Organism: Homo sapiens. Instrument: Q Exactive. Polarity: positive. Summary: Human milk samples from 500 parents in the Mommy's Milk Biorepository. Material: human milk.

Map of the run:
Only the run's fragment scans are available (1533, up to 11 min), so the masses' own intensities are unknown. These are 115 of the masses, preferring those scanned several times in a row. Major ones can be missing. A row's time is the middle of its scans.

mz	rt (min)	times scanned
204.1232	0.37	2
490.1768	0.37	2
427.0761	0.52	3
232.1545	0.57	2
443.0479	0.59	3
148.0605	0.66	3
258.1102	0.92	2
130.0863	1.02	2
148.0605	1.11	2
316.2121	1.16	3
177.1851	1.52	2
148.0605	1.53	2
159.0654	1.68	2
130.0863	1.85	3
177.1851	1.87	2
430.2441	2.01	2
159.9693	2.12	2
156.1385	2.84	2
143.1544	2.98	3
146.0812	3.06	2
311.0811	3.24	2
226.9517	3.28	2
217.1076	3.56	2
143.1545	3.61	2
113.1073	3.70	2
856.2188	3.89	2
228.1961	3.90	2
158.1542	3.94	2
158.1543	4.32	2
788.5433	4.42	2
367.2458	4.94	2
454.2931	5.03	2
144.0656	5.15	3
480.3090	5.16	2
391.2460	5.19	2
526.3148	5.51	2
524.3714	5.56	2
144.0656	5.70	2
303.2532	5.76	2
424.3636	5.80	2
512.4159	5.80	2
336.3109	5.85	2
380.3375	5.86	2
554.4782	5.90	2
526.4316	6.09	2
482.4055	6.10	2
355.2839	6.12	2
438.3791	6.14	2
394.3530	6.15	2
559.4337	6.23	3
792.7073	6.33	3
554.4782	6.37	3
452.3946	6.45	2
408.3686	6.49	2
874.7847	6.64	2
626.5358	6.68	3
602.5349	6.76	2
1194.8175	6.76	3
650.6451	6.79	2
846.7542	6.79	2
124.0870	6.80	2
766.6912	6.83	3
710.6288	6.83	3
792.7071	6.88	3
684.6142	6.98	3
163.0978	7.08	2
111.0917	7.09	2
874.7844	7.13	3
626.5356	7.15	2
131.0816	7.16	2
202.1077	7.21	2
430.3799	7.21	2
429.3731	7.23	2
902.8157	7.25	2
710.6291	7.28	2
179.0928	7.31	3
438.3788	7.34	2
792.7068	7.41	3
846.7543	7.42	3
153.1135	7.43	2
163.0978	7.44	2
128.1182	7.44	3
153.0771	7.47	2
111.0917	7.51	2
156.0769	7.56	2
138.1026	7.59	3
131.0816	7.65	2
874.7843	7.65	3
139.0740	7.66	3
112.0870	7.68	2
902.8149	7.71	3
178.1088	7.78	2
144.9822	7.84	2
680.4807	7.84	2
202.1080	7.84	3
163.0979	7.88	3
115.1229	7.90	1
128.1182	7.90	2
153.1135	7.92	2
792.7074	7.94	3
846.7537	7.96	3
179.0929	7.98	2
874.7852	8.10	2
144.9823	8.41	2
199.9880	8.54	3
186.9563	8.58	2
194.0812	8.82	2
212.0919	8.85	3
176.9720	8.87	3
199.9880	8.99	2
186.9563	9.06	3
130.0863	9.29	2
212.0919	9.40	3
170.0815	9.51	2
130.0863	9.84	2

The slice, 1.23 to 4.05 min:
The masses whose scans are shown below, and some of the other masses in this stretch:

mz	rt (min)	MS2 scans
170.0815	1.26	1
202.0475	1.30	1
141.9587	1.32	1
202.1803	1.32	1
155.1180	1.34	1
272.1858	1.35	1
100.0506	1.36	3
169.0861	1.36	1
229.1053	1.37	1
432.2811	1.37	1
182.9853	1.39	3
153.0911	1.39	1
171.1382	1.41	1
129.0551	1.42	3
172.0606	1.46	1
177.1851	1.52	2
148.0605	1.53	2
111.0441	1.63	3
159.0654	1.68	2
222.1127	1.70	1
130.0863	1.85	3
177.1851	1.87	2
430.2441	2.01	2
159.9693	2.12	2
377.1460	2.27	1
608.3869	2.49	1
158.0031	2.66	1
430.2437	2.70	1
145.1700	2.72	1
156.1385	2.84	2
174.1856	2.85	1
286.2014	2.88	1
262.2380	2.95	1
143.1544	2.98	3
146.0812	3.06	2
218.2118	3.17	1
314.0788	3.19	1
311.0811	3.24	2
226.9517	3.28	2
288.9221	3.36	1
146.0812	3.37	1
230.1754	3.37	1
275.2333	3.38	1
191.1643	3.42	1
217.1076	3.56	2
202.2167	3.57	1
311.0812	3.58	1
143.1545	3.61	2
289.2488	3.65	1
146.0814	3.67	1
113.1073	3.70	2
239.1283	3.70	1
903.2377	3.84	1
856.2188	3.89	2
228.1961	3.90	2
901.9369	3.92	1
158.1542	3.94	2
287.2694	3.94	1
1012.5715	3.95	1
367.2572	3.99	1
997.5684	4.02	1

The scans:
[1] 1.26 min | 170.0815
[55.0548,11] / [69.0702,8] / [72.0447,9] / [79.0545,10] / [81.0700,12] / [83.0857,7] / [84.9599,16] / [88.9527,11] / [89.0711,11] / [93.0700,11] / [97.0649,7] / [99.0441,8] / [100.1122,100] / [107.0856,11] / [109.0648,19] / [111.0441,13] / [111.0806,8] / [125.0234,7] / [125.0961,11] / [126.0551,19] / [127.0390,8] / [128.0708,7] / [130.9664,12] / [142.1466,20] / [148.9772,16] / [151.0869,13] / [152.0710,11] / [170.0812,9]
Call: Best ion formula, uncertain: C8H12NO3+. Some main peaks are unassigned, so the spectrum may be mixed.

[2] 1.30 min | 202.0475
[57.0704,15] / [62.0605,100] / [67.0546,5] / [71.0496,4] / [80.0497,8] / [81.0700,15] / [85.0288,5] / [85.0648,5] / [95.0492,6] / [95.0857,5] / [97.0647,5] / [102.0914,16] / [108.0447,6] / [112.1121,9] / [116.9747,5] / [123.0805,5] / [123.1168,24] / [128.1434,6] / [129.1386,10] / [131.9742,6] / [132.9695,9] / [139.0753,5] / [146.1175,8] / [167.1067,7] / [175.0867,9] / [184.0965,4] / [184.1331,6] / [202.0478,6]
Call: Ion formula C9H9NNaO3+; adduct and structure open. This ion alone may not settle the call.

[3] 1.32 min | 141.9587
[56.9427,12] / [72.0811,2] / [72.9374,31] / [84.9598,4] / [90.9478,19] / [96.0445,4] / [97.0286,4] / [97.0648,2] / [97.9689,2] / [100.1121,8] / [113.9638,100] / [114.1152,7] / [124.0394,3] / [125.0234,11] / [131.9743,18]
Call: Likely inorganic or metal-containing ion.

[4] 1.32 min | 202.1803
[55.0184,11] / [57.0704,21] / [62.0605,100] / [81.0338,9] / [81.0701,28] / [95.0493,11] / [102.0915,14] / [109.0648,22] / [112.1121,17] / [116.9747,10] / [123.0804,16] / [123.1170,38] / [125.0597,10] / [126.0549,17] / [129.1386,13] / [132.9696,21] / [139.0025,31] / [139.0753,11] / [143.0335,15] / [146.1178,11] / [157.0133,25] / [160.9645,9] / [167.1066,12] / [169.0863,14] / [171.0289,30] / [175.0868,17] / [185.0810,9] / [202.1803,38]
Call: Best ion formula, uncertain: C11H24NO2+.
Chance of each structure for C11H23NO2 [M+H]+: N-(2-hydroxyethyl)nonanamide, CCCCCCCCC(=O)NCCO, p=0.20; 4-Hydroxy-1-(2-hydroxyethyl)-2,2,6,6-tetramethylpiperidine, CC1(C)CC(O)CC(C)(C)N1CCO, p=0.06; N-(2-hydroxyethyl)-7-methyloctanamide, CC(C)CCCCCC(=O)NCCO, p=0.06; CCCCCC(O)C=CCNCCO (in silico), p=0.03; not listed, p=0.65
Peak formulas, by exact mass: 55.0184 = C3H3O+; 57.0704 = C4H9+; 62.0605 = C2H8NO+; 81.0338 = C5H5O+; 81.0701 = C6H9+; 95.0493 = C6H7O+; 102.0915 = C5H12NO+; 109.0648 = C7H9O+; 112.1121 = C7H14N+ loss of C4H10O2; 123.1170 = C9H15+; 146.1178 = C7H16NO2+ loss of C4H8; 202.1803 = precursor

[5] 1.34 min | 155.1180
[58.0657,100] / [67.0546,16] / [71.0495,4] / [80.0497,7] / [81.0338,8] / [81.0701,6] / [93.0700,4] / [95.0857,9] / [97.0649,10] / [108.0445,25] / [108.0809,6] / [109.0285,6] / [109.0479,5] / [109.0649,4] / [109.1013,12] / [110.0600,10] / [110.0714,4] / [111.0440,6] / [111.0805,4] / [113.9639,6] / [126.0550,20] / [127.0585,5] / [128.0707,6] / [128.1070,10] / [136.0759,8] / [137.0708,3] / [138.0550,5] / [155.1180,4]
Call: Best ion formula, uncertain: C8H15N2O+.
Peak formulas, by exact mass: 58.0657 = C3H8N+ loss of C5H7NO; 67.0546 = C5H7+ loss of C3H8N2O; 71.0495 = C4H7O+ loss of C4H8N2; 80.0497 = C5H6N+ loss of C3H9NO; 81.0338 = C5H5O+ loss of C3H10N2; 81.0701 = C6H9+ loss of C2H6N2O; 95.0857 = C7H11+ loss of CH4N2O; 97.0649 = C6H9O+ loss of C2H6N2; 108.0809 = C7H10N+ loss of CH5NO; 110.0600 = C6H8NO+ loss of C2H7N; 128.1070 = C7H14NO+ loss of HCN; 155.1180 = precursor

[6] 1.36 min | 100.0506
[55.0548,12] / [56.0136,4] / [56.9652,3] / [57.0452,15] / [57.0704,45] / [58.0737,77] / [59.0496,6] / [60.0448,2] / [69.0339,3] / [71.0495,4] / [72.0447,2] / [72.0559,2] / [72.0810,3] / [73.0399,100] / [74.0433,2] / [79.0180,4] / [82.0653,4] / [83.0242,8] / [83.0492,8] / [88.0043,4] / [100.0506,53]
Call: Ion C3H6N3O+, likely [M+H]+ of C3H5N3O; structure open.

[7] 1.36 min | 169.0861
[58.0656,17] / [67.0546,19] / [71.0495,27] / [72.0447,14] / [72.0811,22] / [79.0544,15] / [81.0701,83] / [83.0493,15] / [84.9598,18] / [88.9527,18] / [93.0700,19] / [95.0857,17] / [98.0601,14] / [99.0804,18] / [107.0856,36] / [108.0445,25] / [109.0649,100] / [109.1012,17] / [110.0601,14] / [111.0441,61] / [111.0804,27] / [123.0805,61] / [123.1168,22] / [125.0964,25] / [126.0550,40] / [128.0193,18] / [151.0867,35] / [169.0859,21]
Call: Ion C9H13O3+, likely [M+H]+ of C9H12O3; structure open.
Peak formulas, by exact mass: 67.0546 = C5H7+; 71.0495 = C4H7O+ loss of C5H6O2; 79.0544 = C6H7+ loss of C3H6O3; 81.0701 = C6H9+ loss of C3H4O3; 83.0493 = C5H7O+ loss of C4H6O2; 93.0700 = C7H9+ loss of C2H4O3; 95.0857 = C7H11+ loss of C2H2O3; 99.0804 = C6H11O+ loss of C3H2O2; 107.0856 = C8H11+ loss of CH2O3; 109.0649 = C7H9O+ loss of C2H4O2; 111.0441 = C6H7O2+ loss of C3H6O; 111.0804 = C7H11O+ loss of C2H2O2; 123.0805 = C8H11O+ loss of CH2O2; 125.0964 = C8H13O+ loss of CO2; 169.0859 = precursor

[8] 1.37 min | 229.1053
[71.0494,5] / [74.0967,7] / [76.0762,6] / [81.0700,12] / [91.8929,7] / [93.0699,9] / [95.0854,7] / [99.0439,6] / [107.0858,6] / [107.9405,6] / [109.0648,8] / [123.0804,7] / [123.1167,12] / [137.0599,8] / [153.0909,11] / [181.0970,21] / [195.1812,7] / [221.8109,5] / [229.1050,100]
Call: Small ions: 137.0599 C8H9O2+, 123.1167 C9H15+, 123.0804 C8H11O+, 109.0648 C7H9O+, 99.0439 C5H7O2+, 95.0854 C7H11+, 93.0699 C7H9+, 81.0700 C6H9+, 76.0762 C3H10NO+, 74.0967 C4H12N+, 71.0494 C4H7O+.

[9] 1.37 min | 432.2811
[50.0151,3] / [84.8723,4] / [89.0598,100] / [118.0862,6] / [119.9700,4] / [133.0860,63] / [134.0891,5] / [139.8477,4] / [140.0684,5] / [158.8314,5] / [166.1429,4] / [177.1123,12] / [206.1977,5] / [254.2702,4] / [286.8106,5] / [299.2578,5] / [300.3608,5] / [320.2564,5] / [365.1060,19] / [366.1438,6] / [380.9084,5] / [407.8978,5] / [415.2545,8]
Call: Likely Nonaethylene glycol, OCCOCCOCCOCCOCCOCCOCCOCCOCCO (C18H38O10, [M+NH4]+). Likely class: Organooxygen compounds. A better scan would help confirm this.
Chance of each structure for C18H38O10 [M+NH4]+: Nonaethylene glycol, OCCOCCOCCOCCOCCOCCOCCOCCOCCO, p=0.73; not listed, p=0.27
Peak formulas, by exact mass: 89.0598 = C4H9O2+; 133.0860 = C6H13O3+; 177.1123 = C8H17O4+; 415.2545 = C18H39O10+ loss of NH3

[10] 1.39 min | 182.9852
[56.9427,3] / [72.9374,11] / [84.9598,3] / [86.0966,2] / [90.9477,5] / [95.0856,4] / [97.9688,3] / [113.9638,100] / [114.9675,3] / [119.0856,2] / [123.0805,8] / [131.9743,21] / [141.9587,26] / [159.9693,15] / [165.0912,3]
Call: Likely inorganic or metal-containing ion.

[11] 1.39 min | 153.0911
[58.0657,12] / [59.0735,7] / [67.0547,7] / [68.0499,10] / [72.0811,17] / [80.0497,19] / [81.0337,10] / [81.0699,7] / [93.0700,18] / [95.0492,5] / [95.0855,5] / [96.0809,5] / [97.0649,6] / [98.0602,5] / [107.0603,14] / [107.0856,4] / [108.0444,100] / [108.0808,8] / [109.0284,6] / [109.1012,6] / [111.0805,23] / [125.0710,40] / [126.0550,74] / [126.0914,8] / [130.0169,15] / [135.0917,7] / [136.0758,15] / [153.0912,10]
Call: Ion C9H13O2+, likely [M+H]+ of C9H12O2; structure open. Some main peaks are unassigned, so the spectrum may be mixed.

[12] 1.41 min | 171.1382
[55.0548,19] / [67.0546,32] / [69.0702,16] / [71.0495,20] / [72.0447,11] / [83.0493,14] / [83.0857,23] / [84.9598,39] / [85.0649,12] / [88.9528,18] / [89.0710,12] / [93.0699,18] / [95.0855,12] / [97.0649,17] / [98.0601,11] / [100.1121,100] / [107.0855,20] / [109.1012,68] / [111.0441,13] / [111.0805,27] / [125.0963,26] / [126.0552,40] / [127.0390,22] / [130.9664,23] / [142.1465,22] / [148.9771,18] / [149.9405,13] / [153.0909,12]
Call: Ion C10H19O2+, likely [M+H]+ of C10H18O2; structure open. Some main peaks are unassigned, so the spectrum may be mixed.

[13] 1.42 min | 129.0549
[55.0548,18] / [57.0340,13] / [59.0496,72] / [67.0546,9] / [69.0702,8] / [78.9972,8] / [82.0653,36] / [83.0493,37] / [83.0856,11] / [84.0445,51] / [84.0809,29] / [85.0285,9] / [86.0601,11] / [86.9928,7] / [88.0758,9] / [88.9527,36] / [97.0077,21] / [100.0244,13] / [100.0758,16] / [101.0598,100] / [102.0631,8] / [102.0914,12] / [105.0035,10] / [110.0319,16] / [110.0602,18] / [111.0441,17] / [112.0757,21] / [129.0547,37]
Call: Neutral losses: H2O to 111.0441, CO to 101.0598, CH2O2 to 83.0493, C2H2O3 to 55.0548. Small ions: 111.0441 C6H7O2+, 101.0598 C5H9O2+, 85.0285 C4H5O2+, 84.0445 C4H6NO+, 83.0493 C5H7O+, 69.0702 C5H9+, 67.0546 C5H7+, 59.0496 C3H7O+.

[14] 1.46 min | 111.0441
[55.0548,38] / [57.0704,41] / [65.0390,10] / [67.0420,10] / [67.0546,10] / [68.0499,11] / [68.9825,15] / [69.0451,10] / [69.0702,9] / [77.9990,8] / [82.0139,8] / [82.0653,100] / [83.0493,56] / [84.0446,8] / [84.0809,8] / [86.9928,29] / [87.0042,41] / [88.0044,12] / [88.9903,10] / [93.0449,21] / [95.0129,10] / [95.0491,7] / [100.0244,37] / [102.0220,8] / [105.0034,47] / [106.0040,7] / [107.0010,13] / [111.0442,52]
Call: Ion C6H7O2+, likely [M+H]+ of C6H6O2; structure open.

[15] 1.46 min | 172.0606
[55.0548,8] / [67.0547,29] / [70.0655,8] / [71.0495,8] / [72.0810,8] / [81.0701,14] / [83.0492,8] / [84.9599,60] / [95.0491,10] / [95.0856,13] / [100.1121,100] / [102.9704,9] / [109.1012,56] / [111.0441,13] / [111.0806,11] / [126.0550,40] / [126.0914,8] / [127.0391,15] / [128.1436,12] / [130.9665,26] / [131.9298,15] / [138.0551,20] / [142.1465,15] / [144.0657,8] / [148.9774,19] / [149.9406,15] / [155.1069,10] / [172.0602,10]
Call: Ion formula C7H10NO4+; adduct and structure open. A better scan would help confirm this. Some main peaks are unassigned, so the spectrum may be mixed.

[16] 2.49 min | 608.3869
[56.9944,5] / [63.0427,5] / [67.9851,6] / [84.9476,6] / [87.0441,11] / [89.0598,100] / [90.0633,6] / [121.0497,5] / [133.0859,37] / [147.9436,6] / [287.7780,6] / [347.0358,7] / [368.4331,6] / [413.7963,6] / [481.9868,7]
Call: Likely HO-PEG13-OH, OCCOCCOCCOCCOCCOCCOCCOCCOCCOCCOCCOCCOCCO (C26H54O14, [M+NH4]+). Likely class: Organooxygen compounds. A better scan would help confirm this.
Chance of each structure for C26H54O14 [M+NH4]+: HO-PEG13-OH, OCCOCCOCCOCCOCCOCCOCCOCCOCCOCCOCCOCCOCCO, p=0.79; not listed, p=0.21
Peak formulas, by exact mass: 87.0441 = C4H7O2+; 89.0598 = C4H9O2+; 121.0497 = C4H9O4+; 133.0859 = C6H13O3+

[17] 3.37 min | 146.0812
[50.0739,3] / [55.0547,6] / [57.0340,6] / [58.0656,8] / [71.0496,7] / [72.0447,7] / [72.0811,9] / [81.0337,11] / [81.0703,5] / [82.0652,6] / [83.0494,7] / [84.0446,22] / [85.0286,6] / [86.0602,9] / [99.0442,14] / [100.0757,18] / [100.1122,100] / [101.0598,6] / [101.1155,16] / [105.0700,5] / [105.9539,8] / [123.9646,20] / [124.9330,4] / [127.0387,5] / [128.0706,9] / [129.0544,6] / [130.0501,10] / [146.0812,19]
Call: Ion formula C6H12NO3+; adduct and structure open. Some main peaks are unassigned, so the spectrum may be mixed.

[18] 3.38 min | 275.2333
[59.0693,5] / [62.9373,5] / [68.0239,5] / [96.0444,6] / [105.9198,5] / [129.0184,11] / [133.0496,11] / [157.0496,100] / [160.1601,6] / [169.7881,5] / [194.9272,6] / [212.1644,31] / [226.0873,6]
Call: Best ion formula, uncertain: C14H31N2O3+. This ion alone may not settle the call. Some main peaks are unassigned, so the spectrum may be mixed.

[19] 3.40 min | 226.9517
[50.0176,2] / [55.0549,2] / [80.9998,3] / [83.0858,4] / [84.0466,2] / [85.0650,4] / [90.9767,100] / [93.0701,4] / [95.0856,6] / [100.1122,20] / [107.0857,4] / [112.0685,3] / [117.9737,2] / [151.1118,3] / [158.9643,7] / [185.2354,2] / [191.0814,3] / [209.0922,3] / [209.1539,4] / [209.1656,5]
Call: Likely salt cluster ion.

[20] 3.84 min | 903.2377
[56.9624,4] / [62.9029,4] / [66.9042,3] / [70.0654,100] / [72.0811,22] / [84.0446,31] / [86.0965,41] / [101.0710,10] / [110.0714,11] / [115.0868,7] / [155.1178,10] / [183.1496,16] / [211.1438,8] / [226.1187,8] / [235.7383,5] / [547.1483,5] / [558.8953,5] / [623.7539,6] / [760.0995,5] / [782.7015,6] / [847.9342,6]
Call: Small ions: 155.1178 C8H15N2O+, 115.0868 C5H11N2O+, 110.0714 C5H8N3+, 101.0710 C4H9N2O+, 86.0965 C5H12N+, 84.0446 C4H6NO+, 72.0811 C4H10N+, 70.0654 C4H8N+.

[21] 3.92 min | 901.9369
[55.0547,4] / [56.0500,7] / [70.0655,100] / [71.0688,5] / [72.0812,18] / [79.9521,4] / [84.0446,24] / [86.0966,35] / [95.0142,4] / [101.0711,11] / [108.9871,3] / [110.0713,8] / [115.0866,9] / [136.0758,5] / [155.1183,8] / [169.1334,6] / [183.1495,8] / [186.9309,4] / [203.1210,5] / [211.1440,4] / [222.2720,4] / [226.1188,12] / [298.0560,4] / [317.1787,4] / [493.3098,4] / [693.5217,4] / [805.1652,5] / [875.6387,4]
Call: Small ions: 169.1334 C9H17N2O+, 155.1183 C8H15N2O+, 136.0758 C8H10NO+, 115.0866 C5H11N2O+, 110.0713 C5H8N3+, 101.0711 C4H9N2O+, 86.0966 C5H12N+, 84.0446 C4H6NO+, 72.0812 C4H10N+, 70.0655 C4H8N+.

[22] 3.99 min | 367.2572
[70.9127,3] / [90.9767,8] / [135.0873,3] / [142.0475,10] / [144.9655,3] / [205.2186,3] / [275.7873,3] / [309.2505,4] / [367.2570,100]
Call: Best ion formula, uncertain: C18H36N2NaO4+. A better scan would help confirm this.

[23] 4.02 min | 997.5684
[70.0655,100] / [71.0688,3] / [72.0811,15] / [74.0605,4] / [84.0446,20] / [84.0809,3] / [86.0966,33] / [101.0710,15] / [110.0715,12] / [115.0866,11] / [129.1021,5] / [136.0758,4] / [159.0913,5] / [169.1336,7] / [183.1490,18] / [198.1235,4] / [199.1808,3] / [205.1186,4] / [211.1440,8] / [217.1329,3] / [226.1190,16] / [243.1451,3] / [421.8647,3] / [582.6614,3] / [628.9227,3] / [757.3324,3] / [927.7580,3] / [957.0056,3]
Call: Best ion formula, uncertain: C44H77N12O14+.
Chance of each structure for C44H76N12O14 [M+H]+: CCC(C)C(NC(=O)C(C)NC(=O)C(C)NC(=O)C(CC(N)=O)NC(=O)C(NC(=O)C(CC(=O)O)NC(=O)C(CCCCN)NC(=O)C1CCCN1C(=O)C(N)C(C)C)C(C)C)C(=O)NC(C)C(=O)O, p=0.14; not listed, p=0.86
Peak formulas, by exact mass: 70.0655 = C4H8N+; 72.0811 = C4H10N+; 84.0446 = C4H6NO+; 86.0966 = C5H12N+; 101.0710 = C4H9N2O+; 110.0715 = C5H8N3+; 115.0866 = C5H11N2O+; 129.1021 = C6H13N2O+; 159.0913 = C10H11N2+; 169.1336 = C9H17N2O+; 183.1490 = C10H19N2O+; 198.1235 = C9H16N3O2+; 211.1440 = C11H19N2O2+; 226.1190 = C10H16N3O3+

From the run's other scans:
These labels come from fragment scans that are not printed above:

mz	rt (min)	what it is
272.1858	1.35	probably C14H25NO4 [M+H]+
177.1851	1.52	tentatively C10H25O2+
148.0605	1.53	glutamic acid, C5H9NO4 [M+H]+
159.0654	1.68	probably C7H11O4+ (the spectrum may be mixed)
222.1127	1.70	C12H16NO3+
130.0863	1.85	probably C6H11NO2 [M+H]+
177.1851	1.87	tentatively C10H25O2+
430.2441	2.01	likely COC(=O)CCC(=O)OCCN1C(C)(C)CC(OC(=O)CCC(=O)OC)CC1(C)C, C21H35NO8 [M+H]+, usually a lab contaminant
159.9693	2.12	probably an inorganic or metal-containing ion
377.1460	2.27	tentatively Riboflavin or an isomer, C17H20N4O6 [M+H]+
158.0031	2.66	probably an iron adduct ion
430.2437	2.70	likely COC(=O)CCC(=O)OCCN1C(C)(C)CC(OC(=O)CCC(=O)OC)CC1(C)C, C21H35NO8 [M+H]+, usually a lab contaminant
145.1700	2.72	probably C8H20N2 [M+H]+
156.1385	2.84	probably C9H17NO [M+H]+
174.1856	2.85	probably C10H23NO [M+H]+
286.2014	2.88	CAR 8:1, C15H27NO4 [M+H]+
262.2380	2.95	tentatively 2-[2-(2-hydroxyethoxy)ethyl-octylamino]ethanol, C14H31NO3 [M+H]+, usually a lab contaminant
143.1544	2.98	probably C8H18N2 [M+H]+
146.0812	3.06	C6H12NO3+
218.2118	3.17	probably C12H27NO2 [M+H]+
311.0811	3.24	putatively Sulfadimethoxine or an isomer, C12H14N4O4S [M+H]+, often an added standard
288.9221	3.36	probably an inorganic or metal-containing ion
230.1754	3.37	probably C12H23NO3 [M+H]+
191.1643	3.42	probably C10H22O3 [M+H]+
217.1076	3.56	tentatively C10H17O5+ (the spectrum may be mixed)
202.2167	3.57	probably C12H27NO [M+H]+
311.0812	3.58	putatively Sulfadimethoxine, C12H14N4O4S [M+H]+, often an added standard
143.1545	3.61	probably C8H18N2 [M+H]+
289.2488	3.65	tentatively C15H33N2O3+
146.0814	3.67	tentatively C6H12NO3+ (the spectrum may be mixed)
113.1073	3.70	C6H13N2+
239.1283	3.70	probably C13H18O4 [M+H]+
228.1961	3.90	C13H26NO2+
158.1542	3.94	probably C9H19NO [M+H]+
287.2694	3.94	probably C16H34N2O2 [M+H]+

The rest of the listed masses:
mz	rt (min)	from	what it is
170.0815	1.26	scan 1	tentatively C8H12NO3+ (the spectrum may be mixed)
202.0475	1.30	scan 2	probably C9H9NNaO3+
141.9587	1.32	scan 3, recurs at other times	probably an inorganic or metal-containing ion (perhaps background, or a peak's tail)
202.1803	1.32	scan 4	tentatively C11H24NO2+
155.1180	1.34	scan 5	tentatively C8H15N2O+
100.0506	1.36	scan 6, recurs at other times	probably C3H5N3O [M+H]+ (perhaps background, or a peak's tail)
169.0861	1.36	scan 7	probably C9H12O3 [M+H]+
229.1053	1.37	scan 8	unknown
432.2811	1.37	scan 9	likely Nonaethylene glycol, C18H38O10 [M+NH4]+, usually a lab contaminant
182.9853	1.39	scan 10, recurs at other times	probably an inorganic or metal-containing ion (perhaps background, or a peak's tail)
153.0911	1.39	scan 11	probably C9H12O2 [M+H]+ (the spectrum may be mixed)
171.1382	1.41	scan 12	probably C10H18O2 [M+H]+ (the spectrum may be mixed)
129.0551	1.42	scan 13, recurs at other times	unknown (perhaps background, or a peak's tail)
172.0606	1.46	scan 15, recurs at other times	probably C7H10NO4+ (the spectrum may be mixed) (perhaps background, or a peak's tail)
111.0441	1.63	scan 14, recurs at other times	probably C6H6O2 [M+H]+ (perhaps background, or a peak's tail)
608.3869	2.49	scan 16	likely HO-PEG13-OH, C26H54O14 [M+NH4]+, usually a lab contaminant
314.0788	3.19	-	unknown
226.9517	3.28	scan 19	probably a salt cluster ion
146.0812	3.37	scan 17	probably C6H12NO3+ (the spectrum may be mixed)
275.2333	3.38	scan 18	tentatively C14H31N2O3+ (the spectrum may be mixed)
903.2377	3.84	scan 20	unknown
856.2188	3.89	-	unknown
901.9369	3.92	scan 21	unknown
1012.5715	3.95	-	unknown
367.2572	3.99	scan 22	tentatively C18H36N2NaO4+
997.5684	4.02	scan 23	tentatively C44H77N12O14+